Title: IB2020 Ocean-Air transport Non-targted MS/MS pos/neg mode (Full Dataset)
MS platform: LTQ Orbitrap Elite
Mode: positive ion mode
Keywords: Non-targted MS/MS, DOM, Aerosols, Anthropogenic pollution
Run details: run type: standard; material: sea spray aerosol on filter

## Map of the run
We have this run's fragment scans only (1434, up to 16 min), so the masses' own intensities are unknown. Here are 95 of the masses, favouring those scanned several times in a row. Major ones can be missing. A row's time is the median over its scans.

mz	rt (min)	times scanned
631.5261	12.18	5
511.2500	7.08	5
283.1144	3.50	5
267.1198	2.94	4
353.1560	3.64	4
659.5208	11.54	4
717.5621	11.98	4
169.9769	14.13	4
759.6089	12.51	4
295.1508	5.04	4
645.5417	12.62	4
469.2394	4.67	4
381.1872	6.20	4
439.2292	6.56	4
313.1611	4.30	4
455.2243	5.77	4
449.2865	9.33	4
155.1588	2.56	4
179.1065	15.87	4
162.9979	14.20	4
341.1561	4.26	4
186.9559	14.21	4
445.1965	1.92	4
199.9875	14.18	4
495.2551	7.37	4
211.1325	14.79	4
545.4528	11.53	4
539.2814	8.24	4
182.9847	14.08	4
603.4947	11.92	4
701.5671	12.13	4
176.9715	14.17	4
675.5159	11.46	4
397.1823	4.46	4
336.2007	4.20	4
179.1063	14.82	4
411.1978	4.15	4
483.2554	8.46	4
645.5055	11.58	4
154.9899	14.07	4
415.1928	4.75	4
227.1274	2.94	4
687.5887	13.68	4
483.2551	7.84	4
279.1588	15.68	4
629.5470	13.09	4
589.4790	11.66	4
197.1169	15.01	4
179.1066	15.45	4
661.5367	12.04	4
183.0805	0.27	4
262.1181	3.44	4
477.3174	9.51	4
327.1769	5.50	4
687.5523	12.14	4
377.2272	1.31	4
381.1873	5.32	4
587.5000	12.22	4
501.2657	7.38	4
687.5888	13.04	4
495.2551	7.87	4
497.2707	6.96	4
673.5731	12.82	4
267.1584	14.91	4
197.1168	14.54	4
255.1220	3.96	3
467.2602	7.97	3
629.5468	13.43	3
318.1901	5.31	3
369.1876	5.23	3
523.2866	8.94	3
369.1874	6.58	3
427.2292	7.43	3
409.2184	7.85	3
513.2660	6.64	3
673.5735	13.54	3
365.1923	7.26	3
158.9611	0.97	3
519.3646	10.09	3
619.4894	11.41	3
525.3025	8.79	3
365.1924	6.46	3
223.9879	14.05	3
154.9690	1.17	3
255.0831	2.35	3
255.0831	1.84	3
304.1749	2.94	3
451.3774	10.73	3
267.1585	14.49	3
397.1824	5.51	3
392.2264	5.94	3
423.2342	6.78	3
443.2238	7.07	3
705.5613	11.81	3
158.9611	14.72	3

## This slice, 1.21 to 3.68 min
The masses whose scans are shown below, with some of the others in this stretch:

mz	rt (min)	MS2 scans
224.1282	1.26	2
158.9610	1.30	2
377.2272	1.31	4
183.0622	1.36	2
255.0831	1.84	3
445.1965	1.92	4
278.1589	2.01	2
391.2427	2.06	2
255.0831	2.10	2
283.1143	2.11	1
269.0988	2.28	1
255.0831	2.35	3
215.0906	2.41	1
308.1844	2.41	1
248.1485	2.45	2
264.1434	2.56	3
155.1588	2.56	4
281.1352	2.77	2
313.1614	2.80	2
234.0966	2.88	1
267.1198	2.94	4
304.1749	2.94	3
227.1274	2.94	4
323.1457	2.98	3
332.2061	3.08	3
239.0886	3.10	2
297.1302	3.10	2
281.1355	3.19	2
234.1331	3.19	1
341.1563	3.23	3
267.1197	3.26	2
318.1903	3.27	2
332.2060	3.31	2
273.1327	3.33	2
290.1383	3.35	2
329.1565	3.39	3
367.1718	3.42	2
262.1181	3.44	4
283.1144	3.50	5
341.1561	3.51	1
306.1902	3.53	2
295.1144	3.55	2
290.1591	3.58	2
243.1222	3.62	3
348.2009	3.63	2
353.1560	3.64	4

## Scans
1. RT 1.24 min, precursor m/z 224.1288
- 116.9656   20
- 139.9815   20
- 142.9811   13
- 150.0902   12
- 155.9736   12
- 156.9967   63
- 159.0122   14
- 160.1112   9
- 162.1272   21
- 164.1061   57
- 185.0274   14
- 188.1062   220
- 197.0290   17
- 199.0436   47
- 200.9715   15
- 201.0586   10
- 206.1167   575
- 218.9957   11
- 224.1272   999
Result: The ion is C12H18NO3+. (p = 1.00).
Annotated peaks: 224.1272 precursor; 206.1167 C12H16NO2+ (H2O lost); 188.1062 C12H14NO+ (2 H2O lost); 164.1061 C10H14NO+ (C2H4O2 lost)

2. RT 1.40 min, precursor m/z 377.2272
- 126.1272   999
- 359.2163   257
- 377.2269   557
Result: Likely formula C17H32N2O7 ([M+H]+, ion C17H33N2O7+). (p = 0.97). Likely class: Carboxylic acids and derivatives.
Chance of each structure for C17H32N2O7 [M+H]+: 0.32 CCCC1CC(C(=O)NC(C(C)O)C2OC(O)C(O)C(O)C2O)N(C)C1; 0.68 something else
Annotated peaks: 377.2269 precursor; 359.2163 C17H31N2O6+ (H2O lost); 126.1272 C8H16N+

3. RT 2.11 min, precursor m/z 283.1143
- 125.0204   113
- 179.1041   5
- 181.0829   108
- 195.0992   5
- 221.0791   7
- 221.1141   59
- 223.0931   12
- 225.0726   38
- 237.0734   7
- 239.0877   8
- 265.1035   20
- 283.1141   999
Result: Likely formula C12H20O6 ([M+Na]+, ion C12H20NaO6+). (p = 0.99).
Annotated peaks: 283.1141 precursor; 265.1035 C12H18NaO5+ (H2O lost); 239.0877 C10H16NaO5+ (C2H4O lost); 237.0734 C10H14NaO5+ (C2H6O lost); 225.0726 C9H14NaO5+ (C3H6O lost); 223.0931 C10H16NaO4+ (C2H4O2 lost); 221.1141 C11H18NaO3+ (CH2O3 lost); 195.0992 C9H16NaO3+ (C3H4O3 lost); 181.0829 C8H14NaO3+ (C4H6O3 lost); 179.1041 C9H16NaO2+ (C3H4O4 lost); 125.0204 C4H6NaO3+ (C8H14O3 lost)

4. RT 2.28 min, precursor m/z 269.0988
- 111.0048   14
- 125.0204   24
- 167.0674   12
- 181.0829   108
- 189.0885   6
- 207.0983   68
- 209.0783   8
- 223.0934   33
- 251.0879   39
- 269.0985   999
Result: Likely formula C11H18O6 ([M+Na]+, ion C11H18NaO6+). (p = 0.99).
Annotated peaks: 269.0985 precursor; 251.0879 C11H16NaO5+ (H2O lost); 223.0934 C10H16NaO4+ (CH2O2 lost); 209.0783 C9H14NaO4+ (C2H4O2 lost); 207.0983 C10H16NaO3+ (CH2O3 lost); 189.0885 C10H14NaO2+ (CH4O4 lost); 181.0829 C8H14NaO3+ (C3H4O3 lost); 167.0674 C7H12NaO3+ (C4H6O3 lost); 125.0204 C4H6NaO3+ (C7H12O3 lost); 111.0048 C3H4NaO3+ (C8H14O3 lost)

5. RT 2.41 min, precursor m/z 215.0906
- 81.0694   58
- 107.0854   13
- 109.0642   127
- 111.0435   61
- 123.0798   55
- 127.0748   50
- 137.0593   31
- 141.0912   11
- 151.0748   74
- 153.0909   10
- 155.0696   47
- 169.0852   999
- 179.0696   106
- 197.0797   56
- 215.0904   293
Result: Likely formula C10H14O5 ([M+H]+, ion C10H15O5+). (p = 0.92).
Annotated peaks: 215.0904 precursor; 197.0797 C10H13O4+ (H2O lost); 179.0696 C10H11O3+ (2 H2O lost); 169.0852 C9H13O3+ (CH2O2 lost); 155.0696 C8H11O3+ (C2H4O2 lost); 151.0748 C9H11O2+ (CH2O2 + H2O lost); 127.0748 C7H11O2+ (C3H4O3 lost); 111.0435 C6H7O2+ (C4H8O3 lost); 109.0642 C7H9O+ (C3H6O4 lost); 81.0694 C6H9+ (C4H6O5 lost)

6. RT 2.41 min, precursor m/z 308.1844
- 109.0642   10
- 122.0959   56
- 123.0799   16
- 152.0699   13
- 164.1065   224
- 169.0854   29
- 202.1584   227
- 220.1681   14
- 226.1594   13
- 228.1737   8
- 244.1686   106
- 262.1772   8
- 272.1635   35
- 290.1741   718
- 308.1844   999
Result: Likely formula C17H25NO4 ([M+H]+, ion C17H26NO4+). (p = 0.95).
Annotated peaks: 308.1844 precursor; 290.1741 C17H24NO3+ (H2O lost); 272.1635 C17H22NO2+ (2 H2O lost); 244.1686 C16H22NO+ (CH2O2 + H2O lost); 202.1584 C14H20N+ (C3H6O4 lost); 169.0854 C9H13O3+ (C8H13NO lost); 164.1065 C10H14NO+ (C7H12O3 lost); 122.0959 C8H12N+ (C9H14O4 lost)

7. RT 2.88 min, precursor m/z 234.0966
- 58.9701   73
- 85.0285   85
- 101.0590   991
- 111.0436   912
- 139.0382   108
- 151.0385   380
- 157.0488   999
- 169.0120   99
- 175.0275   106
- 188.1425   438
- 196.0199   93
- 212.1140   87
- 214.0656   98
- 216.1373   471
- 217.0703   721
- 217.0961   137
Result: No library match. Formula: undetermined. Neutral losses: NH3 to 217.0703. Small ions: 85.0285 C4H5O2+.

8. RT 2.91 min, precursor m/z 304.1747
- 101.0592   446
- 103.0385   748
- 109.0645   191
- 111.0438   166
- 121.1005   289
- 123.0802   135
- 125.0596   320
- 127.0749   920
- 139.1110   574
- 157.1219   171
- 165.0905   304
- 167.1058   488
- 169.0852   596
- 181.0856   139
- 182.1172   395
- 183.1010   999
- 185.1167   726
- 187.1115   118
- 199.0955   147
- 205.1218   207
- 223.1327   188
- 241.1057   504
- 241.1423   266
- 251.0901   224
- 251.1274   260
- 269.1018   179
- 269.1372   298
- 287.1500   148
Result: The ion is C14H26NO6+. (p = 1.00).
Annotated peaks: 287.1500 C14H23O6+ (NH3 lost); 269.1372 C14H21O5+ (H2O + NH3 lost); 251.1274 C14H19O4+ (2 H2O + NH3 lost); 241.1423 C13H21O4+ (CH5NO2 lost); 241.1057 C12H17O5+; 223.1327 C13H19O3+; 205.1218 C13H17O2+; 199.0955 C10H15O4+ (C4H11NO2 lost); 187.1115 C13H15O+; 185.1167 C10H17O3+ (C4H9NO3 lost); 183.1010 C10H15O3+ (C4H11NO3 lost); 182.1172 C10H16NO2+ (C4H10O4 lost); 169.0852 C9H13O3+ (C5H13NO3 lost); 167.1058 C10H15O2+ (C4H11NO4 lost); 165.0905 C10H13O2+; 157.1219 C9H17O2+ (C5H9NO4 lost); 139.1110 C9H15O+ (C5H11NO5 lost); 127.0749 C7H11O2+ (C7H15NO4 lost); 125.0596 C7H9O2+ (C7H17NO4 lost); 121.1005 C9H13+ (C5H13NO6 lost); 111.0438 C6H7O2+ (C8H19NO4 lost); 109.0645 C7H9O+ (C7H17NO5 lost); 103.0385 C4H7O3+; 101.0592 C5H9O2+

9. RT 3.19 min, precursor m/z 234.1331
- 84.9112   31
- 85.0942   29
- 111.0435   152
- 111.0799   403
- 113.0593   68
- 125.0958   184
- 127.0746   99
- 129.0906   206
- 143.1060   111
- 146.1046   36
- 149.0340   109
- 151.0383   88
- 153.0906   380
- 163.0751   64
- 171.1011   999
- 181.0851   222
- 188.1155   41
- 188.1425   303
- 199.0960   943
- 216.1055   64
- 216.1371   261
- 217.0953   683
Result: Likely formula C10H16O5 ([M+NH4]+, ion C10H20NO5+). (p = 0.92).
Annotated peaks: 199.0960 C10H15O4+ (H2O + NH3 lost); 181.0851 C10H13O3+ (2 H2O + NH3 lost); 171.1011 C9H15O3+ (CH5NO2 lost); 163.0751 C10H11O2+; 153.0906 C9H13O2+; 143.1060 C8H15O2+ (C2H5NO3 lost); 129.0906 C7H13O2+ (C3H7NO3 lost); 127.0746 C7H11O2+ (C3H9NO3 lost); 125.0958 C8H13O+ (C2H7NO4 lost); 113.0593 C6H9O2+ (C4H11NO3 lost); 111.0799 C7H11O+ (C3H9NO4 lost); 111.0435 C6H7O2+

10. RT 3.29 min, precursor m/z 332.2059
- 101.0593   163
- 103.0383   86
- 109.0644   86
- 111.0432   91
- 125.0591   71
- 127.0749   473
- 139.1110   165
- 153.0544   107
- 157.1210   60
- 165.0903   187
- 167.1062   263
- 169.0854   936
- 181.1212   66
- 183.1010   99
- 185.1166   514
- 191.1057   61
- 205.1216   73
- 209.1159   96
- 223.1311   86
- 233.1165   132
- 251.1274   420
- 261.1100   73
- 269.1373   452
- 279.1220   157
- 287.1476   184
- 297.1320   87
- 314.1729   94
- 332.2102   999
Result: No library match. Tentative formulas, best first: C16H30NO6+, score 0.59. Under C16H30NO6+: fragments: 287.1476 C14H23O6+, 269.1373 C14H21O5+, 251.1274 C14H19O4+, 233.1165 C14H17O3+, 223.1311 C13H19O3+, 205.1216 C13H17O2+, 185.1166 C10H17O3+, 183.1010 C10H15O3+, 181.1212 C11H17O2+, 169.0854 C9H13O3+, 167.1062 C10H15O2+, 165.0903 C10H13O2+, 157.1210 C9H17O2+, 153.0544 C8H9O3+, 139.1110 C9H15O+, 127.0749 C7H11O2+, 125.0591 C7H9O2+, 111.0432 C6H7O2+, 109.0644 C7H9O+, 103.0383 C4H7O3+, 101.0593 C5H9O2+. Neutral losses: C2H7N to 287.1476.

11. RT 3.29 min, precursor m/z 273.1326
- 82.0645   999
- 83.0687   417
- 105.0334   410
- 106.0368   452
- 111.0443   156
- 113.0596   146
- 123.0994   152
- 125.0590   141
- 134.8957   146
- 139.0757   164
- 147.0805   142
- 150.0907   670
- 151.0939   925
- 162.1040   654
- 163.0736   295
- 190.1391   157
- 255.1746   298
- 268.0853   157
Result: Best ion formula, uncertain: C13H21O6+. This scan alone may not settle the call.

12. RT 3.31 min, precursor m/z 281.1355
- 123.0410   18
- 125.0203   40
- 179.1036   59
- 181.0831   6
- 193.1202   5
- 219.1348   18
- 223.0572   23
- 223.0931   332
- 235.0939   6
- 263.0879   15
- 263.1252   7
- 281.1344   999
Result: Likely formula C13H22O5 ([M+Na]+, ion C13H22NaO5+). (p = 0.85).
Annotated peaks: 281.1344 precursor; 223.0931 C10H16NaO4+ (C3H6O lost); 223.0572 C9H12NaO5+ (C4H10 lost); 219.1348 C12H20NaO2+ (CH2O3 lost); 179.1036 C9H16NaO2+ (C4H6O3 lost); 125.0203 C4H6NaO3+ (C9H16O2 lost)

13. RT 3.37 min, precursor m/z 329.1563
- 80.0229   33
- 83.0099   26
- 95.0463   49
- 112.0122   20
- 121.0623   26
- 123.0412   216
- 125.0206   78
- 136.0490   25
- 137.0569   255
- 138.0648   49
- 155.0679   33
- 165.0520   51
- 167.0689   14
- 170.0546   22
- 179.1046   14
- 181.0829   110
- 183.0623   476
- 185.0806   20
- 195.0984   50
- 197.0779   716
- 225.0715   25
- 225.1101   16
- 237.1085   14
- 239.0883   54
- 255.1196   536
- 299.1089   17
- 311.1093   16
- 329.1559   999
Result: Likely formula C14H26O7 ([M+Na]+, ion C14H26NaO7+). (p = 0.81).
Annotated peaks: 329.1559 precursor; 255.1196 C11H20NaO5+ (C3H6O2 lost); 239.0883 C10H16NaO5+ (C4H10O2 lost); 197.0779 C8H14NaO4+ (C6H12O3 lost); 195.0984 C9H16NaO3+ (C5H10O4 lost); 183.0623 C7H12NaO4+ (C7H14O3 lost); 181.0829 C8H14NaO3+ (C6H12O4 lost); 165.0520 C7H10NaO3+ (C7H16O4 lost); 155.0679 C6H12NaO3+ (C8H14O4 lost); 137.0569 C6H10NaO2+ (C8H16O5 lost); 125.0206 C4H6NaO3+; 95.0463 C4H8NaO+

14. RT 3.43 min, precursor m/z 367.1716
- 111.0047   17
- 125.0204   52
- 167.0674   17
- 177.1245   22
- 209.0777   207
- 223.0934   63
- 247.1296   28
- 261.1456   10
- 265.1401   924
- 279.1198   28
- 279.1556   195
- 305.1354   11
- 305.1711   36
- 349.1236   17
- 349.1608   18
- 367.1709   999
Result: Likely formula C17H28O7 ([M+Na]+, ion C17H28NaO7+). (p = 0.90).
Annotated peaks: 367.1709 precursor; 279.1556 C14H24NaO4+ (C3H4O3 lost); 265.1401 C13H22NaO4+ (C4H6O3 lost); 223.0934 C10H16NaO4+ (C7H12O3 lost); 209.0777 C9H14NaO4+ (C8H14O3 lost); 125.0204 C4H6NaO3+

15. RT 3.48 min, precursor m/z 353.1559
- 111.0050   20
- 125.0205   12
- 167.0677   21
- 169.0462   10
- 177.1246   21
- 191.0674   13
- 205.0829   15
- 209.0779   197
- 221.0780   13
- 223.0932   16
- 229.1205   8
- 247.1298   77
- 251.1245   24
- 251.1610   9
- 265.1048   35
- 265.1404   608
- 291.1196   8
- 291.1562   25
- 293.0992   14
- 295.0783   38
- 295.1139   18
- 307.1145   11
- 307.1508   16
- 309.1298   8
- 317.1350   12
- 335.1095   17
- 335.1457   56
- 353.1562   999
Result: Likely formula C16H26O7 ([M+Na]+, ion C16H26NaO7+). (p = 0.82).
Annotated peaks: 353.1562 precursor; 335.1457 C16H24NaO6+ (H2O lost); 295.0783 C12H16NaO7+ (C4H10 lost); 291.1562 C15H24NaO4+ (CH2O3 lost); 265.1404 C13H22NaO4+ (C3H4O3 lost); 247.1298 C13H20NaO3+ (C3H6O4 lost); 209.0779 C9H14NaO4+ (C7H12O3 lost)

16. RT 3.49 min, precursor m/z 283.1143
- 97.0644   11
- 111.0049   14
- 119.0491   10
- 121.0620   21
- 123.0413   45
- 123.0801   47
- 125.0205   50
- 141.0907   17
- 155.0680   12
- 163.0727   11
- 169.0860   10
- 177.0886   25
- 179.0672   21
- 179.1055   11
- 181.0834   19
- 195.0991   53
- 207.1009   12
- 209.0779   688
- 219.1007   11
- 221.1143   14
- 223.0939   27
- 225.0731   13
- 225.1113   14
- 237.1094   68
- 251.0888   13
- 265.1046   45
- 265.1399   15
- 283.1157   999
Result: Likely formula C12H20O6 ([M+Na]+, ion C12H20NaO6+). (p = 0.77).
Annotated peaks: 283.1157 precursor; 265.1046 C12H18NaO5+ (H2O lost); 237.1094 C11H18NaO4+ (CH2O2 lost); 209.0779 C9H14NaO4+ (C3H6O2 lost); 195.0991 C9H16NaO3+ (C3H4O3 lost); 125.0205 C4H6NaO3+ (C8H14O3 lost)

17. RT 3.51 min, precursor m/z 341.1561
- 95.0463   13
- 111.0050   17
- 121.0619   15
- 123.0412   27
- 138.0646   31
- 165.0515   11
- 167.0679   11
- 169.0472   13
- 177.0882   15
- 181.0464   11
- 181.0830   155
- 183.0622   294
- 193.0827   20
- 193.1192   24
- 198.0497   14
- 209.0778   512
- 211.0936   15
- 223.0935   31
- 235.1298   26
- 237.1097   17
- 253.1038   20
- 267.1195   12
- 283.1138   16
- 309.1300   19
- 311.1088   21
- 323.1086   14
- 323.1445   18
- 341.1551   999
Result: Likely formula C15H26O7 ([M+Na]+, ion C15H26NaO7+). (p = 0.77).
Annotated peaks: 341.1551 precursor; 311.1088 C13H20NaO7+ (C2H6 lost); 235.1298 C12H20NaO3+ (C3H6O4 lost); 223.0935 C10H16NaO4+ (C5H10O3 lost); 209.0778 C9H14NaO4+ (C6H12O3 lost); 193.1192 C10H18NaO2+ (C5H8O5 lost); 183.0622 C7H12NaO4+ (C8H14O3 lost); 181.0830 C8H14NaO3+ (C7H12O4 lost)

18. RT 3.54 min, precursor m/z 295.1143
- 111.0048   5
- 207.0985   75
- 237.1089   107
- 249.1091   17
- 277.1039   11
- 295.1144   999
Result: Likely formula C13H20O6 ([M+Na]+, ion C13H20NaO6+). (p = 0.89).
Annotated peaks: 295.1144 precursor; 277.1039 C13H18NaO5+ (H2O lost); 249.1091 C12H18NaO4+ (CH2O2 lost); 237.1089 C11H18NaO4+ (C2H2O2 lost); 207.0985 C10H16NaO3+ (C3H4O3 lost); 111.0048 C3H4NaO3+ (C10H16O3 lost)

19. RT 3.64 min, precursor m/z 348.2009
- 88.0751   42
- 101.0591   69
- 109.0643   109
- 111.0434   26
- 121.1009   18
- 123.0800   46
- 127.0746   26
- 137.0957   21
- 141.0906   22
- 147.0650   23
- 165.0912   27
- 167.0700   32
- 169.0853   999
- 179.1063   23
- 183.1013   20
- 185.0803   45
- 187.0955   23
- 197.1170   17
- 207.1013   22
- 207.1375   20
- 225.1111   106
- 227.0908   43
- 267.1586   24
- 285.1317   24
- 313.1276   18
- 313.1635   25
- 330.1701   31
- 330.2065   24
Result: Comes out with scan 15, and together they fit one molecule, C16H26O7, as [M+Na]+ there and [M+NH4]+ here. That would make the ion C16H30NO7+.
Annotated peaks: 185.0803 C9H13O4+ (C7H17NO3 lost); 169.0853 C9H13O3+ (C7H17NO4 lost); 109.0643 C7H9O+; 101.0591 C5H9O2+

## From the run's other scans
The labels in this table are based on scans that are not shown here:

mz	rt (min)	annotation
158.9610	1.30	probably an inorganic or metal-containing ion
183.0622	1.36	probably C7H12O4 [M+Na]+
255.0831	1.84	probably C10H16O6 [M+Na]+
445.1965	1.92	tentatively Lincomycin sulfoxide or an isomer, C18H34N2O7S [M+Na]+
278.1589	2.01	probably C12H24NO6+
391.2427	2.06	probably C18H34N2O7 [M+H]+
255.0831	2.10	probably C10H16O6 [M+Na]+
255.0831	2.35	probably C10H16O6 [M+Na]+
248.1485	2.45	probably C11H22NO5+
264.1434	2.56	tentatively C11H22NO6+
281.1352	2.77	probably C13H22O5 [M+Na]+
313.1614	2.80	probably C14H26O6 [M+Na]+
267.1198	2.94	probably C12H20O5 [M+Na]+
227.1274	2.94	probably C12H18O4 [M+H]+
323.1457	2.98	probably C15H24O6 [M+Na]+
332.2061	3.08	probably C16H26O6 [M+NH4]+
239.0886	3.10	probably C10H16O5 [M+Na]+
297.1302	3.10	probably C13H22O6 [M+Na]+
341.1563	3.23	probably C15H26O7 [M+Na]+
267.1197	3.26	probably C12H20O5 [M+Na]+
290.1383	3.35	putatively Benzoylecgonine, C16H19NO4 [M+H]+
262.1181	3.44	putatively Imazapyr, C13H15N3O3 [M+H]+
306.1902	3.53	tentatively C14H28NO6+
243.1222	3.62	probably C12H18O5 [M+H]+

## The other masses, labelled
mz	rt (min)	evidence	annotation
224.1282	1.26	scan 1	C12H18NO3+
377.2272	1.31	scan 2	probably C17H32N2O7 [M+H]+
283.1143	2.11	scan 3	probably C12H20O6 [M+Na]+
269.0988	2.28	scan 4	probably C11H18O6 [M+Na]+
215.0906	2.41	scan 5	probably C10H14O5 [M+H]+
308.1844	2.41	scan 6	probably C17H25NO4 [M+H]+
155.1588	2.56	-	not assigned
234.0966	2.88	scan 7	not assigned
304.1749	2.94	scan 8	C14H26NO6+
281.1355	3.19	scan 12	probably C13H22O5 [M+Na]+
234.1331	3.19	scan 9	probably C10H16O5 [M+NH4]+
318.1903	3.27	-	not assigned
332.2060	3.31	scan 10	not assigned
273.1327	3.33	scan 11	tentatively C13H21O6+
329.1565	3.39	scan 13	probably C14H26O7 [M+Na]+
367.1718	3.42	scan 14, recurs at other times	probably C17H28O7 [M+Na]+ (perhaps background, or a peak's tail)
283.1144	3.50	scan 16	probably C12H20O6 [M+Na]+
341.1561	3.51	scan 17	probably C15H26O7 [M+Na]+
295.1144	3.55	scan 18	probably C13H20O6 [M+Na]+
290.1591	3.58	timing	probably [M+NH4]+ of the molecule that gives 295.1144 (C13H20O6)
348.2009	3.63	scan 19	probably C16H26O7 [M+NH4]+
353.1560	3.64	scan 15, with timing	probably [M+Na]+ of the molecule that gives 348.2009 (C16H26O7)

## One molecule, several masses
- At 3.55 min, 2 masses probably come from one molecule, C13H20O6: 295.1144 [M+Na]+ and 290.1591 [M+NH4]+.
- At 3.63 min, 2 masses probably come from one molecule, C16H26O7: 348.2009 [M+NH4]+ and 353.1560 [M+Na]+.